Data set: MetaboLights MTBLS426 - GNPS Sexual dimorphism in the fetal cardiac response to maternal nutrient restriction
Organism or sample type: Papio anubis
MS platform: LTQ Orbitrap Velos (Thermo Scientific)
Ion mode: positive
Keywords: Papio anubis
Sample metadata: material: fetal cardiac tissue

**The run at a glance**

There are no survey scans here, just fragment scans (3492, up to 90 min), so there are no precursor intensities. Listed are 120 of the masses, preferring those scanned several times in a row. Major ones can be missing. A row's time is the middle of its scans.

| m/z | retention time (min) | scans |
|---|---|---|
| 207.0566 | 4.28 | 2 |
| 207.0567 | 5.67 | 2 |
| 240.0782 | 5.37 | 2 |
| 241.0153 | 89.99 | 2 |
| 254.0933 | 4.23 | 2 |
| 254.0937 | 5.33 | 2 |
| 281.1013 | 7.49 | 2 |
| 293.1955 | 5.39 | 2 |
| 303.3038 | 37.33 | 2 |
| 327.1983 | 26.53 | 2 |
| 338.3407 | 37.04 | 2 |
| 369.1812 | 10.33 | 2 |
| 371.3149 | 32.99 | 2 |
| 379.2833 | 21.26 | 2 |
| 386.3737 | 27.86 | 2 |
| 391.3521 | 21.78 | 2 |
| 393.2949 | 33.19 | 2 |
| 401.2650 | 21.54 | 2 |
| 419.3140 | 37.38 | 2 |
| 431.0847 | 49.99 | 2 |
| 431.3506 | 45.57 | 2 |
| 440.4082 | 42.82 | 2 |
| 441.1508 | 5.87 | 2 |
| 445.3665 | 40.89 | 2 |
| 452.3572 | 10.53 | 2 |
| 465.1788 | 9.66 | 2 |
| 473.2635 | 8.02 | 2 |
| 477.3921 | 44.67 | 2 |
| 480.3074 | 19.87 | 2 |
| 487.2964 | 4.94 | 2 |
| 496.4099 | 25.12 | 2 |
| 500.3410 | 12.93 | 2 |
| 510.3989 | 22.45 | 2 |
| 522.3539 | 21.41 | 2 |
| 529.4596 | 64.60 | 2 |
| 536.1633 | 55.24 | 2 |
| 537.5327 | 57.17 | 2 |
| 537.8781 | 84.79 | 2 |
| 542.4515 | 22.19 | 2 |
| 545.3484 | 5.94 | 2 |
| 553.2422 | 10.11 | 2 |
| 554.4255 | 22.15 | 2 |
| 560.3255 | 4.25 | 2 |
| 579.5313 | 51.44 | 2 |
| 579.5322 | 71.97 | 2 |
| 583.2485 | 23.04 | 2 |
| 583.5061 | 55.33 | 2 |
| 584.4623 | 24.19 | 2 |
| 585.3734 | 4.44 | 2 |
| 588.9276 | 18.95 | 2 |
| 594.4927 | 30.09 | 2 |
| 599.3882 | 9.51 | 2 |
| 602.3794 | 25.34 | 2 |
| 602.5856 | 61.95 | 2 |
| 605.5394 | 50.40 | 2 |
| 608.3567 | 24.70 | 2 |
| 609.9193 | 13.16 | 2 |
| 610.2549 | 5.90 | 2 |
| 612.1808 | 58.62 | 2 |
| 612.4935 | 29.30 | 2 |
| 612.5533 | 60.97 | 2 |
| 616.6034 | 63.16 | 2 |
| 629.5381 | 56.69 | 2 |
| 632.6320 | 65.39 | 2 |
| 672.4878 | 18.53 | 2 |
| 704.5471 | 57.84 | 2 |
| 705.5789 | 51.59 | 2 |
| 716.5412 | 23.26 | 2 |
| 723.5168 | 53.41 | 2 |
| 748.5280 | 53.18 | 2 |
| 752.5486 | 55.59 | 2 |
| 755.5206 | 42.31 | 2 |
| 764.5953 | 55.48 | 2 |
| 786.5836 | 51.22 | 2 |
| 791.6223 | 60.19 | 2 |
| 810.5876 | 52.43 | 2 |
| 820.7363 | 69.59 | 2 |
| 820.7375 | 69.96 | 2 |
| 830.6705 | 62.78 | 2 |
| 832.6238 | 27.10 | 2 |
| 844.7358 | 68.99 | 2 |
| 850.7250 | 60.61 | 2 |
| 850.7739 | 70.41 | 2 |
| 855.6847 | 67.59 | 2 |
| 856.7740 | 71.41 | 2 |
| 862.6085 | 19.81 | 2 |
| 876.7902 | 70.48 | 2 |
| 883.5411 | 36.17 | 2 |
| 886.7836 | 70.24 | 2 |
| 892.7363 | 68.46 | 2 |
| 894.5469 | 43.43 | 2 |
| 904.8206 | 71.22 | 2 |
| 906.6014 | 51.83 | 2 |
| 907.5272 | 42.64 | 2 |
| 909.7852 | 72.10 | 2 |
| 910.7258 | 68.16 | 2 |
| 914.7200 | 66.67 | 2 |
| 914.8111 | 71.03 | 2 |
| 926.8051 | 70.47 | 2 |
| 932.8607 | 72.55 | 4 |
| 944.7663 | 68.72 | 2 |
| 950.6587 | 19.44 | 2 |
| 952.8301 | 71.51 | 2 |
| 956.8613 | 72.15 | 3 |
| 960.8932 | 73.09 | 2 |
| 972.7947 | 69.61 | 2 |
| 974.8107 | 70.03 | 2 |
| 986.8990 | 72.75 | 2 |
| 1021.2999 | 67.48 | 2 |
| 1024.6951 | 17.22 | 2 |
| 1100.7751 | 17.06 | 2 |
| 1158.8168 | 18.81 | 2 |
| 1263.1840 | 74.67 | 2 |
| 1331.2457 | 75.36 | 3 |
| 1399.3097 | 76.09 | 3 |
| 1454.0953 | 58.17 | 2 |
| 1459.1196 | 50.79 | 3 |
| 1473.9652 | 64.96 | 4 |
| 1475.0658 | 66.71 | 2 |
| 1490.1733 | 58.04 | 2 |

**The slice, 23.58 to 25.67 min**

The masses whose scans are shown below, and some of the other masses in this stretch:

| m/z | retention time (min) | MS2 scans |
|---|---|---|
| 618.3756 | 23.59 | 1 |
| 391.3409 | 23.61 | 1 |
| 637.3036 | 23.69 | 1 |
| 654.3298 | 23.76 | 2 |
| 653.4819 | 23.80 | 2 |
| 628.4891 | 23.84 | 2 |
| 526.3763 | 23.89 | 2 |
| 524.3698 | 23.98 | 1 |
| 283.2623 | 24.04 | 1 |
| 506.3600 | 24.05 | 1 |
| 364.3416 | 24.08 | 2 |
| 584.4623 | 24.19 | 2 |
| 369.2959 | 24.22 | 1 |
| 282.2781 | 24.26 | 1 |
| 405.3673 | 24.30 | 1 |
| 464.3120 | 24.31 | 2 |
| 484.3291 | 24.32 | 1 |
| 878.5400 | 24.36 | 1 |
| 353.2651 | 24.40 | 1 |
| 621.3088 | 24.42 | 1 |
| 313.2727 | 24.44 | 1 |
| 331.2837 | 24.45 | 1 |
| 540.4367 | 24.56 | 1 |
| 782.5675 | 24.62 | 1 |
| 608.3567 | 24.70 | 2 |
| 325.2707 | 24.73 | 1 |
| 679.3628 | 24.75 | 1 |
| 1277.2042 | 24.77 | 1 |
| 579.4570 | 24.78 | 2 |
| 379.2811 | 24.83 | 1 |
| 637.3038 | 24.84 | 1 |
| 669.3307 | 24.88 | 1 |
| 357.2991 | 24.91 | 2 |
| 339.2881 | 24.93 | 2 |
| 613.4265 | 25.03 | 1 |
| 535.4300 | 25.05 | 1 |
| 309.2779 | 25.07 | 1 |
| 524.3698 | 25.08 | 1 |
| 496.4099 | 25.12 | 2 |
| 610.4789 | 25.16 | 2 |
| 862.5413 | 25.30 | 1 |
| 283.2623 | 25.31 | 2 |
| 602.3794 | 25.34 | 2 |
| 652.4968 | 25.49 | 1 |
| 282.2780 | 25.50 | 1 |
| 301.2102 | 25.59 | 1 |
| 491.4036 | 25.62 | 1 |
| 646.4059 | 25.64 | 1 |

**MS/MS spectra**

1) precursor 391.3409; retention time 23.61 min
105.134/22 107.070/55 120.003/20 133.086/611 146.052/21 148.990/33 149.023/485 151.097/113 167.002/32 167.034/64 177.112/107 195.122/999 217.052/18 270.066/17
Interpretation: [M+H]+ of C22H46O5; a weak lead is 2-[2-[2-(2-tetradecoxyethoxy)ethoxy]ethoxy]ethanol, CCCCCCCCCCCCCCOCCOCCOCCOCCO or something close to it. Likely class: Organooxygen compounds.
Peak formulas, by exact mass: 107.070 = C4H11O3+ | 151.097 = C6H15O4+ | 195.122 = C8H19O5+ (loss of C14H28)

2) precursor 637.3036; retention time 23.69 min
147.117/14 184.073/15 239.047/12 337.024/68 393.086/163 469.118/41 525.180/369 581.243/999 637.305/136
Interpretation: Losses from the precursor: C4H8 to 581.243. Ranked ion formulas (unconfirmed): C29H49O15+, score 0.49; C27H50NaO15+, score 0.20. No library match.

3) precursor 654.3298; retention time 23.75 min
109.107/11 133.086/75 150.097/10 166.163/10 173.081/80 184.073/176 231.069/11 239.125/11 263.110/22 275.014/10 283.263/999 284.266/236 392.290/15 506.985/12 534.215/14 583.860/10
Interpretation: Formula C35H40FN9O3 ([M+H]+), rings plus double bonds: 20. No structure assigned.
Peak formulas, by exact mass: 173.081 = C9H9N4+

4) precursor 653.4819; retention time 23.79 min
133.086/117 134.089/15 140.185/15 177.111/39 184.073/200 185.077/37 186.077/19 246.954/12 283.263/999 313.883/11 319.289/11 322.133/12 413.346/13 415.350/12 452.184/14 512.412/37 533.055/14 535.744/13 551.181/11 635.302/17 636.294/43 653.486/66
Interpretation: [M+H]+ of C34H68O11; a weak lead is CCCCCCCCCCCCCCCC(=O)OCCOCCOCCOCCOCCOCCOCCOCCOCCO or something close to it.
Peak formulas, by exact mass: 133.086 = C6H13O3+ | 283.263 = C18H35O2+ | 653.486 = C34H69O11+ (precursor)

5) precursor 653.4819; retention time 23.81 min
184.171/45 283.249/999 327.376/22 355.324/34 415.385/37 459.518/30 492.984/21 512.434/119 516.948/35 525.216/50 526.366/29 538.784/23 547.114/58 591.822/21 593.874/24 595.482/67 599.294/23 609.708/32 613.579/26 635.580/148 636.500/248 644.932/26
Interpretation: Best ion formula, uncertain: C34H69O11+. A better scan would help confirm this. Some main peaks are unassigned, so the spectrum may be mixed.

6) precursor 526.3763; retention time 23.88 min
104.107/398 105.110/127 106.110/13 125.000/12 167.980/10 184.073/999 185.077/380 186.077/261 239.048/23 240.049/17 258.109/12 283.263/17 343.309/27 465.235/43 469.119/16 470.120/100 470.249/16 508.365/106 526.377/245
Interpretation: The ion is C26H55NO7P+. What was isolated is the M+2 isotope of that ion.

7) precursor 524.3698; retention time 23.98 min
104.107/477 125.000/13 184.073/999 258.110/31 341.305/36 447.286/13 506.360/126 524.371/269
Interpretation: Lipid: LPC 18:0 (C26H54NO7P, [M+H]+). Branching and the place of the chain on the backbone are not determined.
Peak formulas, by exact mass: 104.107 = C5H14NO+ | 184.073 = C5H15NO4P+ | 506.360 = C26H53NO6P+ (loss of H2O) | 524.371 = C26H55NO7P+ (precursor)

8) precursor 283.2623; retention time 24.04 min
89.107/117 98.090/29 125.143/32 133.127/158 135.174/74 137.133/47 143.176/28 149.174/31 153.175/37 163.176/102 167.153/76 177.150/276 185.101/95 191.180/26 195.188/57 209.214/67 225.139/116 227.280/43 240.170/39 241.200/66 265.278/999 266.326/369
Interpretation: Best ion formula, uncertain: C18H35O2+. Some main peaks are unassigned, so the spectrum may be mixed.

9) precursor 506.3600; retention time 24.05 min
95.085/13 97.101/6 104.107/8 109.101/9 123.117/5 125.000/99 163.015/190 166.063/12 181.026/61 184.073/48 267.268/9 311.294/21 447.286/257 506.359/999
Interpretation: LPC O-18:2, C26H52NO6P, [M+H]+ (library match). The chain is known only by its carbons and double bonds.
Peak formulas, by exact mass: 125.000 = C2H6O4P+ | 163.015 = C5H8O4P+ | 181.026 = C5H10O5P+ | 184.073 = C5H15NO4P+ | 447.286 = C23H44O6P+ (loss of C3H9N) | 506.359 = C26H53NO6P+ (precursor)

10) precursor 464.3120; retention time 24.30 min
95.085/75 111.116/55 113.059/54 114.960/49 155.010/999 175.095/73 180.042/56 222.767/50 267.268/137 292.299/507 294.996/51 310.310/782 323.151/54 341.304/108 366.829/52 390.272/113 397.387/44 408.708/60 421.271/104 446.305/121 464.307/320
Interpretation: C23H47NO6P+; most likely C23H46NO6P as [M+H]+. No structure assigned.
Peak formulas, by exact mass: 95.085 = C7H11+ | 111.116 = C8H15+ | 113.059 = C6H9O2+ | 155.010 = C3H8O5P+ | 180.042 = C5H11NO4P+ | 267.268 = C18H35O+ (loss of C5H12NO5P) | 292.299 = C20H38N+ (loss of C3H9O6P) | 310.310 = C20H40NO+ (loss of C3H7O5P) | 341.304 = C21H41O3+ (loss of C2H6NO3P) | 421.271 = C21H42O6P+ (loss of C2H5N) | 446.305 = C23H45NO5P+ (loss of H2O)

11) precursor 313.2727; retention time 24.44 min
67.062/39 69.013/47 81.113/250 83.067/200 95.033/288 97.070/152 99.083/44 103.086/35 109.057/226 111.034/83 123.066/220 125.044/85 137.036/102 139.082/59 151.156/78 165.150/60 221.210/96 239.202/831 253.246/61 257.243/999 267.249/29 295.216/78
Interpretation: Best ion formula, uncertain: C19H37O3+. Some main peaks are unassigned, so the spectrum may be mixed.

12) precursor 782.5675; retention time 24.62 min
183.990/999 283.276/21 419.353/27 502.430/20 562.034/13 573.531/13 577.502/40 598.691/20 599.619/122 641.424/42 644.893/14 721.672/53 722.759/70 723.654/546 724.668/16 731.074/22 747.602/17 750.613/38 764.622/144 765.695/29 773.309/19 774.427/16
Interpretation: Best ion formula, uncertain: C44H81NO8P+.

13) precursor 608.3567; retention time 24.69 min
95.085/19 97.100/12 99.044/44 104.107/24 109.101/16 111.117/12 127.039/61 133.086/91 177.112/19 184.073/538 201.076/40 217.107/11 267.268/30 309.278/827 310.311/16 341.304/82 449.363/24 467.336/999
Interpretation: Ranked ion formulas (unconfirmed): C36H50NO7+, score 0.25. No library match.

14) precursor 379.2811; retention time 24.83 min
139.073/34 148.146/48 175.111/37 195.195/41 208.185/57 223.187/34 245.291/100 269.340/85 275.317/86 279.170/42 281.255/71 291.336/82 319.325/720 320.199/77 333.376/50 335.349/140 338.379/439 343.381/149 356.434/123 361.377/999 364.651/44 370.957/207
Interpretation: The ion is C21H40NaO4+. Another ion of the same compound would help confirm this. Some main peaks are unassigned, so the spectrum may be mixed.

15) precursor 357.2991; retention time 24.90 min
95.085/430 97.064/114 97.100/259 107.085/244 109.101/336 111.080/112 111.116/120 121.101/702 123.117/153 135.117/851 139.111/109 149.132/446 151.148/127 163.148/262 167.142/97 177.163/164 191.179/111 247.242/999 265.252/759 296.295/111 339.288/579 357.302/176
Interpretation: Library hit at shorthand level: MG 18:1 | C21H40O4 | [M+H]+.
Peak formulas, by exact mass: 95.085 = C7H11+ | 97.064 = C6H9O+ | 97.100 = C7H13+ | 107.085 = C8H11+ | 109.101 = C8H13+ | 111.080 = C7H11O+ | 111.116 = C8H15+ | 121.101 = C9H13+ | 123.117 = C9H15+ | 135.117 = C10H15+ | 139.111 = C9H15O+ | 149.132 = C11H17+ | 151.148 = C11H19+ | 163.148 = C12H19+ | 167.142 = C11H19O+ (loss of C10H22O3) | 177.163 = C13H21+ | 191.179 = C14H23+ | 247.242 = C18H31+ | 265.252 = C18H33O+ (loss of C3H8O3) | 339.288 = C21H39O3+ (loss of H2O) | 357.302 = C21H41O4+ (precursor)

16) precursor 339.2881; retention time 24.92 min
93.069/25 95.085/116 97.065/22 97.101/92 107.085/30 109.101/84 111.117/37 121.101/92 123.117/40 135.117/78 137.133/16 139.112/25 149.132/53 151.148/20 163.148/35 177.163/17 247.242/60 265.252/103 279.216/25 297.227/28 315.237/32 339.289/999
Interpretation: The ion is C21H39O3+.
Peak formulas, by exact mass: 93.069 = C7H9+ | 95.085 = C7H11+ | 97.065 = C6H9O+ | 97.101 = C7H13+ | 107.085 = C8H11+ | 109.101 = C8H13+ | 111.117 = C8H15+ | 121.101 = C9H13+ | 123.117 = C9H15+ | 135.117 = C10H15+ | 137.133 = C10H17+ | 139.112 = C9H15O+ | 149.132 = C11H17+ (loss of C10H22O3) | 151.148 = C11H19+ (loss of C10H20O3) | 163.148 = C12H19+ (loss of C9H20O3) | 177.163 = C13H21+ (loss of C8H18O3) | 247.242 = C18H31+ (loss of C3H8O3) | 265.252 = C18H33O+ (loss of C3H6O2) | 339.289 = C21H39O3+ (precursor)

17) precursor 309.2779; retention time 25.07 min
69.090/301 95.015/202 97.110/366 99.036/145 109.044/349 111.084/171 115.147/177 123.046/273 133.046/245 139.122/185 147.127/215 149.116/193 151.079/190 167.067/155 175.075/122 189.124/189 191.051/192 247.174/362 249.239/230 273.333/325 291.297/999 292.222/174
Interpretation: Small ions: 115.147 C8H19+. No formula scored well. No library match.

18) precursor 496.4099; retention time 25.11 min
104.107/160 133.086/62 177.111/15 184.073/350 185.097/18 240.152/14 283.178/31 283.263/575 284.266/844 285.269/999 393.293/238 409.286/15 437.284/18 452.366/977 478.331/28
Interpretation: Small ions: 133.086 C6H13O3+, 104.107 C5H14NO+. No formula scored well. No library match.

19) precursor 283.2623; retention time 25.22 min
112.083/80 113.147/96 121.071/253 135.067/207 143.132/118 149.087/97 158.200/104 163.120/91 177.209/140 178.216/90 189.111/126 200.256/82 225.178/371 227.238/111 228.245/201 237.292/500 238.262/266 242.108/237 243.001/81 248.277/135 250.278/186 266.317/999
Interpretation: Best ion formula, uncertain: C18H35O2+. Some main peaks are unassigned, so the spectrum may be mixed.

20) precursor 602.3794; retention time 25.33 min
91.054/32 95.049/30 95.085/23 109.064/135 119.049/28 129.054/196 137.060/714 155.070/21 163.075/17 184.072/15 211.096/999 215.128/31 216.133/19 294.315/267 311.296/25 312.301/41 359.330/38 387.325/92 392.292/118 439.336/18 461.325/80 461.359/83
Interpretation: Likely the lipid PE 26:3 (C31H56NO8P, [M+H]+).
Peak formulas, by exact mass: 109.064 = C7H9O+ | 129.054 = C6H9O3+ | 137.060 = C8H9O2+ | 211.096 = C11H15O4+ | 294.315 = C20H40N+ | 387.325 = C26H43O2+ | 392.292 = C20H43NO4P+ | 461.325 = C28H45O5+

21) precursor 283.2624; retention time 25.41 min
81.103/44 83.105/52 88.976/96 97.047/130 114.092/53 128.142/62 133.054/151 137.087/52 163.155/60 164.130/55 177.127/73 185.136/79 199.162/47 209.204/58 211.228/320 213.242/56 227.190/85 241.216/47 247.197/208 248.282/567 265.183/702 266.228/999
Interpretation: Best ion formula, uncertain: C18H35O2+. Some main peaks are unassigned, so the spectrum may be mixed.

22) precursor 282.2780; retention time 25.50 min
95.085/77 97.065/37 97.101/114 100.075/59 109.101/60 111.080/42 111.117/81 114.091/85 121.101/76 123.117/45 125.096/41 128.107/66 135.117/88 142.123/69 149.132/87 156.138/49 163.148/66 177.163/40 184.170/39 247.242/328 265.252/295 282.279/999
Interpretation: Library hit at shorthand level: FA 18:1 amide | C18H35NO | [M+H]+.
Peak formulas, by exact mass: 95.085 = C7H11+ (loss of C11H25NO) | 97.065 = C6H9O+ (loss of C12H27N) | 97.101 = C7H13+ (loss of C11H23NO) | 100.075 = C5H10NO+ (loss of C13H26) | 109.101 = C8H13+ (loss of C10H23NO) | 111.080 = C7H11O+ (loss of C11H25N) | 111.117 = C8H15+ (loss of C10H21NO) | 114.091 = C6H12NO+ (loss of C12H24) | 121.101 = C9H13+ | 123.117 = C9H15+ (loss of C9H21NO) | 125.096 = C8H13O+ (loss of C10H23N) | 128.107 = C7H14NO+ (loss of C11H22) | 135.117 = C10H15+ | 142.123 = C8H16NO+ (loss of C10H20) | 149.132 = C11H17+ | 156.138 = C9H18NO+ (loss of C9H18) | 184.170 = C11H22NO+ (loss of C7H14) | 247.242 = C18H31+ (loss of H2O + NH3) | 265.252 = C18H33O+ (loss of NH3) | 282.279 = C18H36NO+ (precursor)

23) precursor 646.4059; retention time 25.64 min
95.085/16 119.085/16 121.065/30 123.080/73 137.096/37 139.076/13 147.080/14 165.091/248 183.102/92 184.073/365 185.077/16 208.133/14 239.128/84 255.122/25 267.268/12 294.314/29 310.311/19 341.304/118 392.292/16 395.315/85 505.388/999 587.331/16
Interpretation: Best ion formula, uncertain: C33H61NO9P+.
Peak formulas, by exact mass: 123.080 = C8H11O+ | 165.091 = C10H13O2+ | 183.102 = C10H15O3+ | 184.073 = C5H15NO4P+ | 239.128 = C13H19O4+ | 341.304 = C21H41O3+ | 395.315 = C24H43O4+ | 505.388 = C31H53O5+ (loss of C2H8NO4P)

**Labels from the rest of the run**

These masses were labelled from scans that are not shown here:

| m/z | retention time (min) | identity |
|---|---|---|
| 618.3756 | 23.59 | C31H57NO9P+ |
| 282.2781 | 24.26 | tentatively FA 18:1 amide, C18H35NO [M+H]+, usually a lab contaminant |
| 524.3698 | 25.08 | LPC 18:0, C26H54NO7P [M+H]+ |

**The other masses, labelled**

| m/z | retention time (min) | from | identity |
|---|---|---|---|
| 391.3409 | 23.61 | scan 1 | tentatively 2-[2-[2-(2-tetradecoxyethoxy)ethoxy]ethoxy]ethanol or an isomer, C22H46O5 [M+H]+, usually a lab contaminant |
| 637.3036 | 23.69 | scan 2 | unknown |
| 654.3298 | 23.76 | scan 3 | probably C35H40FN9O3 [M+H]+ |
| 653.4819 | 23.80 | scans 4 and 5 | tentatively CCCCCCCCCCCCCCCC(=O)OCCOCCOCCOCCOCCOCCOCCOCCOCCO or an isomer, C34H68O11 [M+H]+, usually a lab contaminant |
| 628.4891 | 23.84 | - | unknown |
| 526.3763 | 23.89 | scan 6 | perhaps an isotope peak of C26H55NO7P+ |
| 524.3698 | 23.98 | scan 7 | LPC 18:0, C26H54NO7P [M+H]+ |
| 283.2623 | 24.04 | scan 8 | tentatively C18H35O2+ (the spectrum may be mixed) |
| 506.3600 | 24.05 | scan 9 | putatively LPC O-18:2, C26H52NO6P [M+H]+ |
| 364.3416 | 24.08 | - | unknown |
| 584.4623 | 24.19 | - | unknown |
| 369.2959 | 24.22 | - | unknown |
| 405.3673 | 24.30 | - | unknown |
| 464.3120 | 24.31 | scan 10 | probably C23H46NO6P [M+H]+ |
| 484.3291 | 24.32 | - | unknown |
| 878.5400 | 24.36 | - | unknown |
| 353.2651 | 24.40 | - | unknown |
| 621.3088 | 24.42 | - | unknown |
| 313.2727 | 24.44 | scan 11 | tentatively C19H37O3+ (the spectrum may be mixed) |
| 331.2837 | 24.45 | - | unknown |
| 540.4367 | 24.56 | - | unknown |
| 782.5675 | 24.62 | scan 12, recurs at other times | tentatively C44H81NO8P+ (perhaps background, or a peak's tail) |
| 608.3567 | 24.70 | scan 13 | unknown |
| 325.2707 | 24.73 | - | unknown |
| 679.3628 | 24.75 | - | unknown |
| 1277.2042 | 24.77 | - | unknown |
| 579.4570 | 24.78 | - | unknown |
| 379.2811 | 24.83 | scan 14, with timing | probably [M+Na]+ of the molecule that gives 357.2991 (putatively MG 18:1) |
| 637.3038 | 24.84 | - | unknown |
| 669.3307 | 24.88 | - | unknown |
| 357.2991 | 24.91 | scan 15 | putatively MG 18:1, C21H40O4 [M+H]+ |
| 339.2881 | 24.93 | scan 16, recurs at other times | C21H39O3+ (perhaps background, or a peak's tail) |
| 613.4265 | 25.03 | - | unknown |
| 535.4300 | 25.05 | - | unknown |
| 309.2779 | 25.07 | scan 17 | unknown |
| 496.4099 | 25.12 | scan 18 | unknown |
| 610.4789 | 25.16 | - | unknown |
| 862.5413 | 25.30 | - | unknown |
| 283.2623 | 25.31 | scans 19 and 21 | tentatively C18H35O2+ (the spectrum may be mixed) |
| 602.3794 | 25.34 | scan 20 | likely PE 26:3, C31H56NO8P [M+H]+ |
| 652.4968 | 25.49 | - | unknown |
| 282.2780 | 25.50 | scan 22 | putatively FA 18:1 amide, C18H35NO [M+H]+, usually a lab contaminant |
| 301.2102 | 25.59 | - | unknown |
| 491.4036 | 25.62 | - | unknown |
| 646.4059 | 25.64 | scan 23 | tentatively C33H61NO9P+ |

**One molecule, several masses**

- At 24.91 min, 2 masses probably come from one molecule, putatively MG 18:1 (C21H40O4): 357.2991 [M+H]+ and 379.2811 [M+Na]+.